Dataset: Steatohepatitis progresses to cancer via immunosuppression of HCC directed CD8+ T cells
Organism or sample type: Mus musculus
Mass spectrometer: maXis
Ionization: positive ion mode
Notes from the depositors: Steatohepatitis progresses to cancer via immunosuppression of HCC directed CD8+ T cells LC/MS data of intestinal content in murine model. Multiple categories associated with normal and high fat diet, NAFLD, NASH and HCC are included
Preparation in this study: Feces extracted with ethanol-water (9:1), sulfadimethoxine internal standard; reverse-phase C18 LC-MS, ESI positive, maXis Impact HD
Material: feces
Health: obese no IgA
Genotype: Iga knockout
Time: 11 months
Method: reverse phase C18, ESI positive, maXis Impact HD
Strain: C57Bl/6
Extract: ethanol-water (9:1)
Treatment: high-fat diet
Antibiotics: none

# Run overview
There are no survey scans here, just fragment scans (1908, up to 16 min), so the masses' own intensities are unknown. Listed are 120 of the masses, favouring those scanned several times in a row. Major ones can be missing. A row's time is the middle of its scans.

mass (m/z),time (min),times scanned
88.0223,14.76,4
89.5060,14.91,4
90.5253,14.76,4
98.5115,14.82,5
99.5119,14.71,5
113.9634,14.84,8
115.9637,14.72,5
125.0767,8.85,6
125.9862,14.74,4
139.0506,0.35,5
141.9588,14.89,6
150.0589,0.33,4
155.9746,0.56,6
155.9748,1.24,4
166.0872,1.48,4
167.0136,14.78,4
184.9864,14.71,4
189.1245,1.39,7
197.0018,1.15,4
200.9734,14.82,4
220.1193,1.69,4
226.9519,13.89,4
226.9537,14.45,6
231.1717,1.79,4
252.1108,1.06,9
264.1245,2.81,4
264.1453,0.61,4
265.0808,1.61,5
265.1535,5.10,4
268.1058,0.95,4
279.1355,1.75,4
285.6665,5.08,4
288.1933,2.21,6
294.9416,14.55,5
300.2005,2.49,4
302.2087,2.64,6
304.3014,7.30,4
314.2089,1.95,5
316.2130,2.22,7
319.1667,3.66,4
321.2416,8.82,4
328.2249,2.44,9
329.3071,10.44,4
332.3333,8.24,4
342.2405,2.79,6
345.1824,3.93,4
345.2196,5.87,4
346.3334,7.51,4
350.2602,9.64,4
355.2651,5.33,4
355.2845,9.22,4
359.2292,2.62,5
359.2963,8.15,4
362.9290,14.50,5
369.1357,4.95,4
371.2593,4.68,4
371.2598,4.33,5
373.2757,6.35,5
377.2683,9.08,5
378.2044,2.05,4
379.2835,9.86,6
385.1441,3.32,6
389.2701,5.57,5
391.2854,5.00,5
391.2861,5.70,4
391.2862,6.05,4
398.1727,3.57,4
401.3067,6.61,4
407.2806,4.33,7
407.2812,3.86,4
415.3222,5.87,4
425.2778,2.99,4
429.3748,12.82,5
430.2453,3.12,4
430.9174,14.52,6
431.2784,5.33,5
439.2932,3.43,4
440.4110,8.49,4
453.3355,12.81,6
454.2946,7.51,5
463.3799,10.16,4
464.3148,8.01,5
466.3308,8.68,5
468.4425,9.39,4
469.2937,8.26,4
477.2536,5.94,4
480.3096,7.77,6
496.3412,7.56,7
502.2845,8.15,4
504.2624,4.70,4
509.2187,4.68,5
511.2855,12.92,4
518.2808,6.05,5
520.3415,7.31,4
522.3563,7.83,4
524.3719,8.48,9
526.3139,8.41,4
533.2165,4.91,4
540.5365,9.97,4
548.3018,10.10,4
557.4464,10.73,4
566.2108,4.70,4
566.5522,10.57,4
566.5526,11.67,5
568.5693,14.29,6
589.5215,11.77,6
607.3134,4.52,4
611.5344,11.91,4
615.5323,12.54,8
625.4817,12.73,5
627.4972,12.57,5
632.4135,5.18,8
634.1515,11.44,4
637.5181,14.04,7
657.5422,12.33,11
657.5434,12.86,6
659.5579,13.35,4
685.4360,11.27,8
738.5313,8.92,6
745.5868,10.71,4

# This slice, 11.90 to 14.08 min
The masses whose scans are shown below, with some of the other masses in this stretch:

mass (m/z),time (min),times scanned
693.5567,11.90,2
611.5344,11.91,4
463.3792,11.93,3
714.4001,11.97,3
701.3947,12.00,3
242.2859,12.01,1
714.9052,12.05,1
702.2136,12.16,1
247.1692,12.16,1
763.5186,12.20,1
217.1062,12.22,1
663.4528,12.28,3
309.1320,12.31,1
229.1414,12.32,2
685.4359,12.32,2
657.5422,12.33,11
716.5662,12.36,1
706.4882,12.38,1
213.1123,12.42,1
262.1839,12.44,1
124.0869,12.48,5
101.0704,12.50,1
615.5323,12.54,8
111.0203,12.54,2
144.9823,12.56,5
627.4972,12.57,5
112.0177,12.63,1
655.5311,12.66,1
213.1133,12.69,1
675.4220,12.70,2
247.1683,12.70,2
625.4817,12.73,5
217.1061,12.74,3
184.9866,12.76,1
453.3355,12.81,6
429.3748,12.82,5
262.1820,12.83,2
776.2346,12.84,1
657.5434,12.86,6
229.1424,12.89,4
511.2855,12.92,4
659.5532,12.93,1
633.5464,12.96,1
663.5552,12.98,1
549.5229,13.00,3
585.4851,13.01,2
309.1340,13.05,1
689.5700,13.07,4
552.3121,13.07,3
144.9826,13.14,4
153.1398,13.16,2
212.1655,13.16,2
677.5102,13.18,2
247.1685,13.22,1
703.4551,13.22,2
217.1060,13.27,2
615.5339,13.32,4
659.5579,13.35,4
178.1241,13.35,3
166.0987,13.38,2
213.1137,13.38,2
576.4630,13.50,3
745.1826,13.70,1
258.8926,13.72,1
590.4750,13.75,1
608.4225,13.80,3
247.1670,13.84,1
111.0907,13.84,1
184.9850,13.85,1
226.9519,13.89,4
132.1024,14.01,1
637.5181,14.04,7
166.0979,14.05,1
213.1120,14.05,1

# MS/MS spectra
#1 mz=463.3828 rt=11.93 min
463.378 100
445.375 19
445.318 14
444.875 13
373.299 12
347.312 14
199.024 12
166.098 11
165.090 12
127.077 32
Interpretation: Ion formula probably C29H51O4+. A better scan would help confirm this.

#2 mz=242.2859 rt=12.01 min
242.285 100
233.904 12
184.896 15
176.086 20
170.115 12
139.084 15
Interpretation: Ion formula probably C16H36N+.

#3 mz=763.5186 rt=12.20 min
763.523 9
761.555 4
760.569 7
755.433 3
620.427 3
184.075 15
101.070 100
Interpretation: Ion formula probably C42H77NaO8P+. Another ion of the same compound would help confirm this. Much of the strong signal is not assigned to this ion.

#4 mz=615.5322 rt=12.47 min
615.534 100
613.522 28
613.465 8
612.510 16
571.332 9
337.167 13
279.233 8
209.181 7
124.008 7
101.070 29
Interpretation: Ion formula probably C40H71O4+. A better scan would help confirm this.

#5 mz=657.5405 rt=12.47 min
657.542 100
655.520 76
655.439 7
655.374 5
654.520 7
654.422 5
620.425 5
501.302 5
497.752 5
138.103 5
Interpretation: Ion formula probably C40H74NaO5+. A better scan would help confirm this.

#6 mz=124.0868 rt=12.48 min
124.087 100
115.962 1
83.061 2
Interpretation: The ion is C6H10N3+. A better scan would help confirm this.
Assigned peaks: 83.061 C4H7N2+ (C2H3N lost); 124.087 C6H10N3+ precursor

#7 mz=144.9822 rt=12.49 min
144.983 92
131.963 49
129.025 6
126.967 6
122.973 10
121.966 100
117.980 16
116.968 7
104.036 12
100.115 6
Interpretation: Likely inorganic or metal-containing ion.

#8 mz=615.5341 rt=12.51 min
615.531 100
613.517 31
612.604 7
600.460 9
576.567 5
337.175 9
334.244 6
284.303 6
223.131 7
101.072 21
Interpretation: Ion formula probably C40H71O4+. A better scan would help confirm this.

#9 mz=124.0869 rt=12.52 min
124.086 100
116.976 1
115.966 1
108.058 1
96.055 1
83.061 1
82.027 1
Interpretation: The ion is C6H10N3+. A better scan would help confirm this.

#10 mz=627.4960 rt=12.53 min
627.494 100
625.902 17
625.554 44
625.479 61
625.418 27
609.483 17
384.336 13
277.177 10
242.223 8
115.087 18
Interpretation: Ion formula probably C40H67O5+. A better scan would help confirm this.

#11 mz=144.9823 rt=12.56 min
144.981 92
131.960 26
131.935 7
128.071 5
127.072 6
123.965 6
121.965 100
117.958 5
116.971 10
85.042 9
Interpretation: Likely inorganic or metal-containing ion.

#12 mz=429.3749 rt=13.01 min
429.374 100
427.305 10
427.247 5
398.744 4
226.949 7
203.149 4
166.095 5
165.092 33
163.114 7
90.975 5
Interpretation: The ion is C29H49O2+. A better scan would help confirm this.

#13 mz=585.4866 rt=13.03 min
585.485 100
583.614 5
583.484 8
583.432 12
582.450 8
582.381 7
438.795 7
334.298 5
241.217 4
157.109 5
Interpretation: Ion formula probably C38H65O4+. A better scan would help confirm this.

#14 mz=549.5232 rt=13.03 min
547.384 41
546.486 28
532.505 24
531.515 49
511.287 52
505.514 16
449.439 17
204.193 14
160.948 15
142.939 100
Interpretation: Precursor loses H2O to 531.515. No formula scored well. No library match.

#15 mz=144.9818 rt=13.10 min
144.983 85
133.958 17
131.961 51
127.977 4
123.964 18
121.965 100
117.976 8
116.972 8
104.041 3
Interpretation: Likely inorganic or metal-containing ion.

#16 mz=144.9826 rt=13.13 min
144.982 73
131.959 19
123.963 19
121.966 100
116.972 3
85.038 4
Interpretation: Ion formula probably C2H7ClO3P+. A better scan would help confirm this. Much of the strong signal is not assigned to this ion.

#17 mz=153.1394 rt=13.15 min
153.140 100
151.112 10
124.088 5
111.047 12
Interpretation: Ion formula probably C9H17N2+. A better scan would help confirm this.

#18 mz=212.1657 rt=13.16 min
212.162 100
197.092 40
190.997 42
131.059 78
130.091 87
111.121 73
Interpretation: Ion formula probably C12H22NO2+. A better scan would help confirm this. Much of the strong signal is not assigned to this ion.

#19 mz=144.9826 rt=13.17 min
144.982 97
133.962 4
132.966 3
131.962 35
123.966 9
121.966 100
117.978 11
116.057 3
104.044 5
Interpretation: Likely inorganic or metal-containing ion.

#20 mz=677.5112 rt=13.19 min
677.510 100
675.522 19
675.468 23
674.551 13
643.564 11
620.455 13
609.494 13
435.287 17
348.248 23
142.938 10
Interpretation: Ion formula probably C37H70N2NaO7+. Another ion of the same compound would help confirm this.

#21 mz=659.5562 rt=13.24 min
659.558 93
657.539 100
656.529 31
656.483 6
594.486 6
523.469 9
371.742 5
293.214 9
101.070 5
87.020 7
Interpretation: Ion formula probably C42H75O5+. A better scan would help confirm this.

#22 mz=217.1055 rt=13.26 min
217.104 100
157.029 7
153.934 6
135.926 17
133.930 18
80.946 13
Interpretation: Likely inorganic or metal-containing ion. A better scan would help confirm this.

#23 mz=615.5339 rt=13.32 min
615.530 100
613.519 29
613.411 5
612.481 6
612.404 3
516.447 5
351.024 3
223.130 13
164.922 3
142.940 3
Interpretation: Ion formula probably C40H71O4+. A better scan would help confirm this.

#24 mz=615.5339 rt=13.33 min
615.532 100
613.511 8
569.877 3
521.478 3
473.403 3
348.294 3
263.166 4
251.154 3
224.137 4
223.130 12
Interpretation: Ion formula probably C40H71O4+. A better scan would help confirm this.

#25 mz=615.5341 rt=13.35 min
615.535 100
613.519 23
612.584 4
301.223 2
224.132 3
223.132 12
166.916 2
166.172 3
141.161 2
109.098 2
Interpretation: Ion formula probably C40H71O4+. A better scan would help confirm this.

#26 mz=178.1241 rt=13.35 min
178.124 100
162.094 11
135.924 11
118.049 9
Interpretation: Ion formula probably C11H16NO+. A better scan would help confirm this.

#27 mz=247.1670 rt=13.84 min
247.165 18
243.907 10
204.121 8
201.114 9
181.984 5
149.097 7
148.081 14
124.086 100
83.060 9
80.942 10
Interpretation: Ion formula probably C12H19N6+. A better scan would help confirm this.
Assigned peaks: 83.060 C4H7N2+ (C8H12N4 lost); 124.086 C6H10N3+ (C6H9N3 lost); 201.114 C11H13N4+ (CH6N2 lost); 247.165 C12H19N6+ precursor

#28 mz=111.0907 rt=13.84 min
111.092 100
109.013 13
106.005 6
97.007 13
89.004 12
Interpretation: Ion formula probably C6H11N2+. A better scan would help confirm this.

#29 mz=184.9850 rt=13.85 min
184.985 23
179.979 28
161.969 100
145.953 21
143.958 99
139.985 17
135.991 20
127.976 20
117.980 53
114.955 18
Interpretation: Likely inorganic or metal-containing ion.

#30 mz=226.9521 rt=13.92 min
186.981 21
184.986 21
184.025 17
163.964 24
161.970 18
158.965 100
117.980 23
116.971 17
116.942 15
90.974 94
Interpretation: Likely salt cluster ion. A better scan would help confirm this.

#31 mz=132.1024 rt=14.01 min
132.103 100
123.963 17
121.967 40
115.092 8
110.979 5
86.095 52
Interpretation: Ion C6H14NO2+, likely [M+H]+ of C6H13NO2; structure open.

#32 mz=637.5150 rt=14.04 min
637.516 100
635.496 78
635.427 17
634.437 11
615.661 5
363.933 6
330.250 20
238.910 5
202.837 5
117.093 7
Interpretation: Ion formula probably C40H70NaO4+. Another ion of the same compound would help confirm this.

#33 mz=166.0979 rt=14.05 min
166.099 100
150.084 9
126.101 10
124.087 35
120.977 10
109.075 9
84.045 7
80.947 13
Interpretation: Ion C8H12N3O+, likely [M+H]+ of C8H11N3O; structure open. A better scan would help confirm this.
Assigned peaks: 84.045 C4H6NO+ (C4H6N2 lost); 109.075 C6H9N2+ (C2H3NO lost); 124.087 C6H10N3+ (C2H2O lost); 166.099 C8H12N3O+ precursor
Structure candidates for C8H11N3O [M+H]+, most likely first: 7% N-(2,5-dimethylpyrimidin-4-yl)acetamide, CC(=O)Nc1nc(C)ncc1C (in silico); 3% CC(=O)Nc1cnc(C)nc1C (in silico); 3% CC(=O)Nc1nc(C)cnc1C (in silico); 87% none of these

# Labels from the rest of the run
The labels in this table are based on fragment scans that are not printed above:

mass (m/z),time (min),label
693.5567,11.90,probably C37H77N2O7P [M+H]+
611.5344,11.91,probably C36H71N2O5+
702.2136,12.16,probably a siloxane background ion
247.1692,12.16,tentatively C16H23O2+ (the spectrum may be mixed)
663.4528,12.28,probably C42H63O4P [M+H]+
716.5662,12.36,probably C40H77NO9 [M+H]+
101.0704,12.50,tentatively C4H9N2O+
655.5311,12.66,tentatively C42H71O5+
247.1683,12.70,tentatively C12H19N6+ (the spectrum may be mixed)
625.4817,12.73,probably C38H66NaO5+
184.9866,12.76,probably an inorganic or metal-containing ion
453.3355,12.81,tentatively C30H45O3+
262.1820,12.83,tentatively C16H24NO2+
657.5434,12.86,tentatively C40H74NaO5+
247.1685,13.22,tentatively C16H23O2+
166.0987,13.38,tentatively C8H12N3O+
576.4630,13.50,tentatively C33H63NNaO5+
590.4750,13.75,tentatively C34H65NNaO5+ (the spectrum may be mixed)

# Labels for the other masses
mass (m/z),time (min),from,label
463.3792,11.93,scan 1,tentatively C29H51O4+
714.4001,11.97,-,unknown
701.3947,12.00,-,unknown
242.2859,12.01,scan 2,tentatively C16H36N+
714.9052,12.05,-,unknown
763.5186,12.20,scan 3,tentatively C42H77NaO8P+ (the spectrum may be mixed)
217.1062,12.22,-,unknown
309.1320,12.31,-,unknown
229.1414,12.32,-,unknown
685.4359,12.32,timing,probably [M+Na]+ of the molecule that gives 663.4528 (C42H63O4P)
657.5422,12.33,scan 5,tentatively C40H74NaO5+
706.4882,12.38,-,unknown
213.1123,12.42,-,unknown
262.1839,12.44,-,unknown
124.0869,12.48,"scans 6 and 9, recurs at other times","probably C6H10N3+ (perhaps background, or a peak's tail)"
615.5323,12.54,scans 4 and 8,tentatively C40H71O4+
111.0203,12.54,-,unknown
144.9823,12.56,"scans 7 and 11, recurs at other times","probably an inorganic or metal-containing ion (perhaps background, or a peak's tail)"
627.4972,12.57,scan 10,tentatively C40H67O5+
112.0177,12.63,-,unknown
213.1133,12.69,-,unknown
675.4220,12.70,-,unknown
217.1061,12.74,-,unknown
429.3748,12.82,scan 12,probably C29H49O2+
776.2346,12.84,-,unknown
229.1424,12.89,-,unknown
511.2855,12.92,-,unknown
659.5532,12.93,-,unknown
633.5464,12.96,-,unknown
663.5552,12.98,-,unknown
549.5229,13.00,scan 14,unknown
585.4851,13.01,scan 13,tentatively C38H65O4+
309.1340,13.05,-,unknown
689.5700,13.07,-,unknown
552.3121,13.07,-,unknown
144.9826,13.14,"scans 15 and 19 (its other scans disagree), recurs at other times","probably an inorganic or metal-containing ion (perhaps background, or a peak's tail)"
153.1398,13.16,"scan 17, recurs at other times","tentatively C9H17N2+ (perhaps background, or a peak's tail)"
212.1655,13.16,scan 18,tentatively C12H22NO2+ (the spectrum may be mixed)
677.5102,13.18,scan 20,tentatively C37H70N2NaO7+
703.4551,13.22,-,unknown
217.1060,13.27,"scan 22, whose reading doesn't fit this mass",unknown
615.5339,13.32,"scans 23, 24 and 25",tentatively C40H71O4+
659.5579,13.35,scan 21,tentatively C42H75O5+
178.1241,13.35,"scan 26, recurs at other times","tentatively C11H16NO+ (perhaps background, or a peak's tail)"
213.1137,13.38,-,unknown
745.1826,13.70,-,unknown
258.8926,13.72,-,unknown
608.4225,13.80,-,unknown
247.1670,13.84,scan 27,tentatively C12H19N6+
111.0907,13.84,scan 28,tentatively C6H11N2+
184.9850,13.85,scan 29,probably an inorganic or metal-containing ion
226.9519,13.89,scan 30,probably a salt cluster ion
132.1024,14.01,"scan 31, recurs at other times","probably C6H13NO2 [M+H]+ (perhaps background, or a peak's tail)"
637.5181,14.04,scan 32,tentatively C40H70NaO4+
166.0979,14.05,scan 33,probably C8H11N3O [M+H]+
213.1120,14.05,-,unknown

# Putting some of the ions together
- At 12.28 min, 2 masses probably come from one molecule, C42H63O4P: 663.4528 [M+H]+ and 685.4359 [M+Na]+.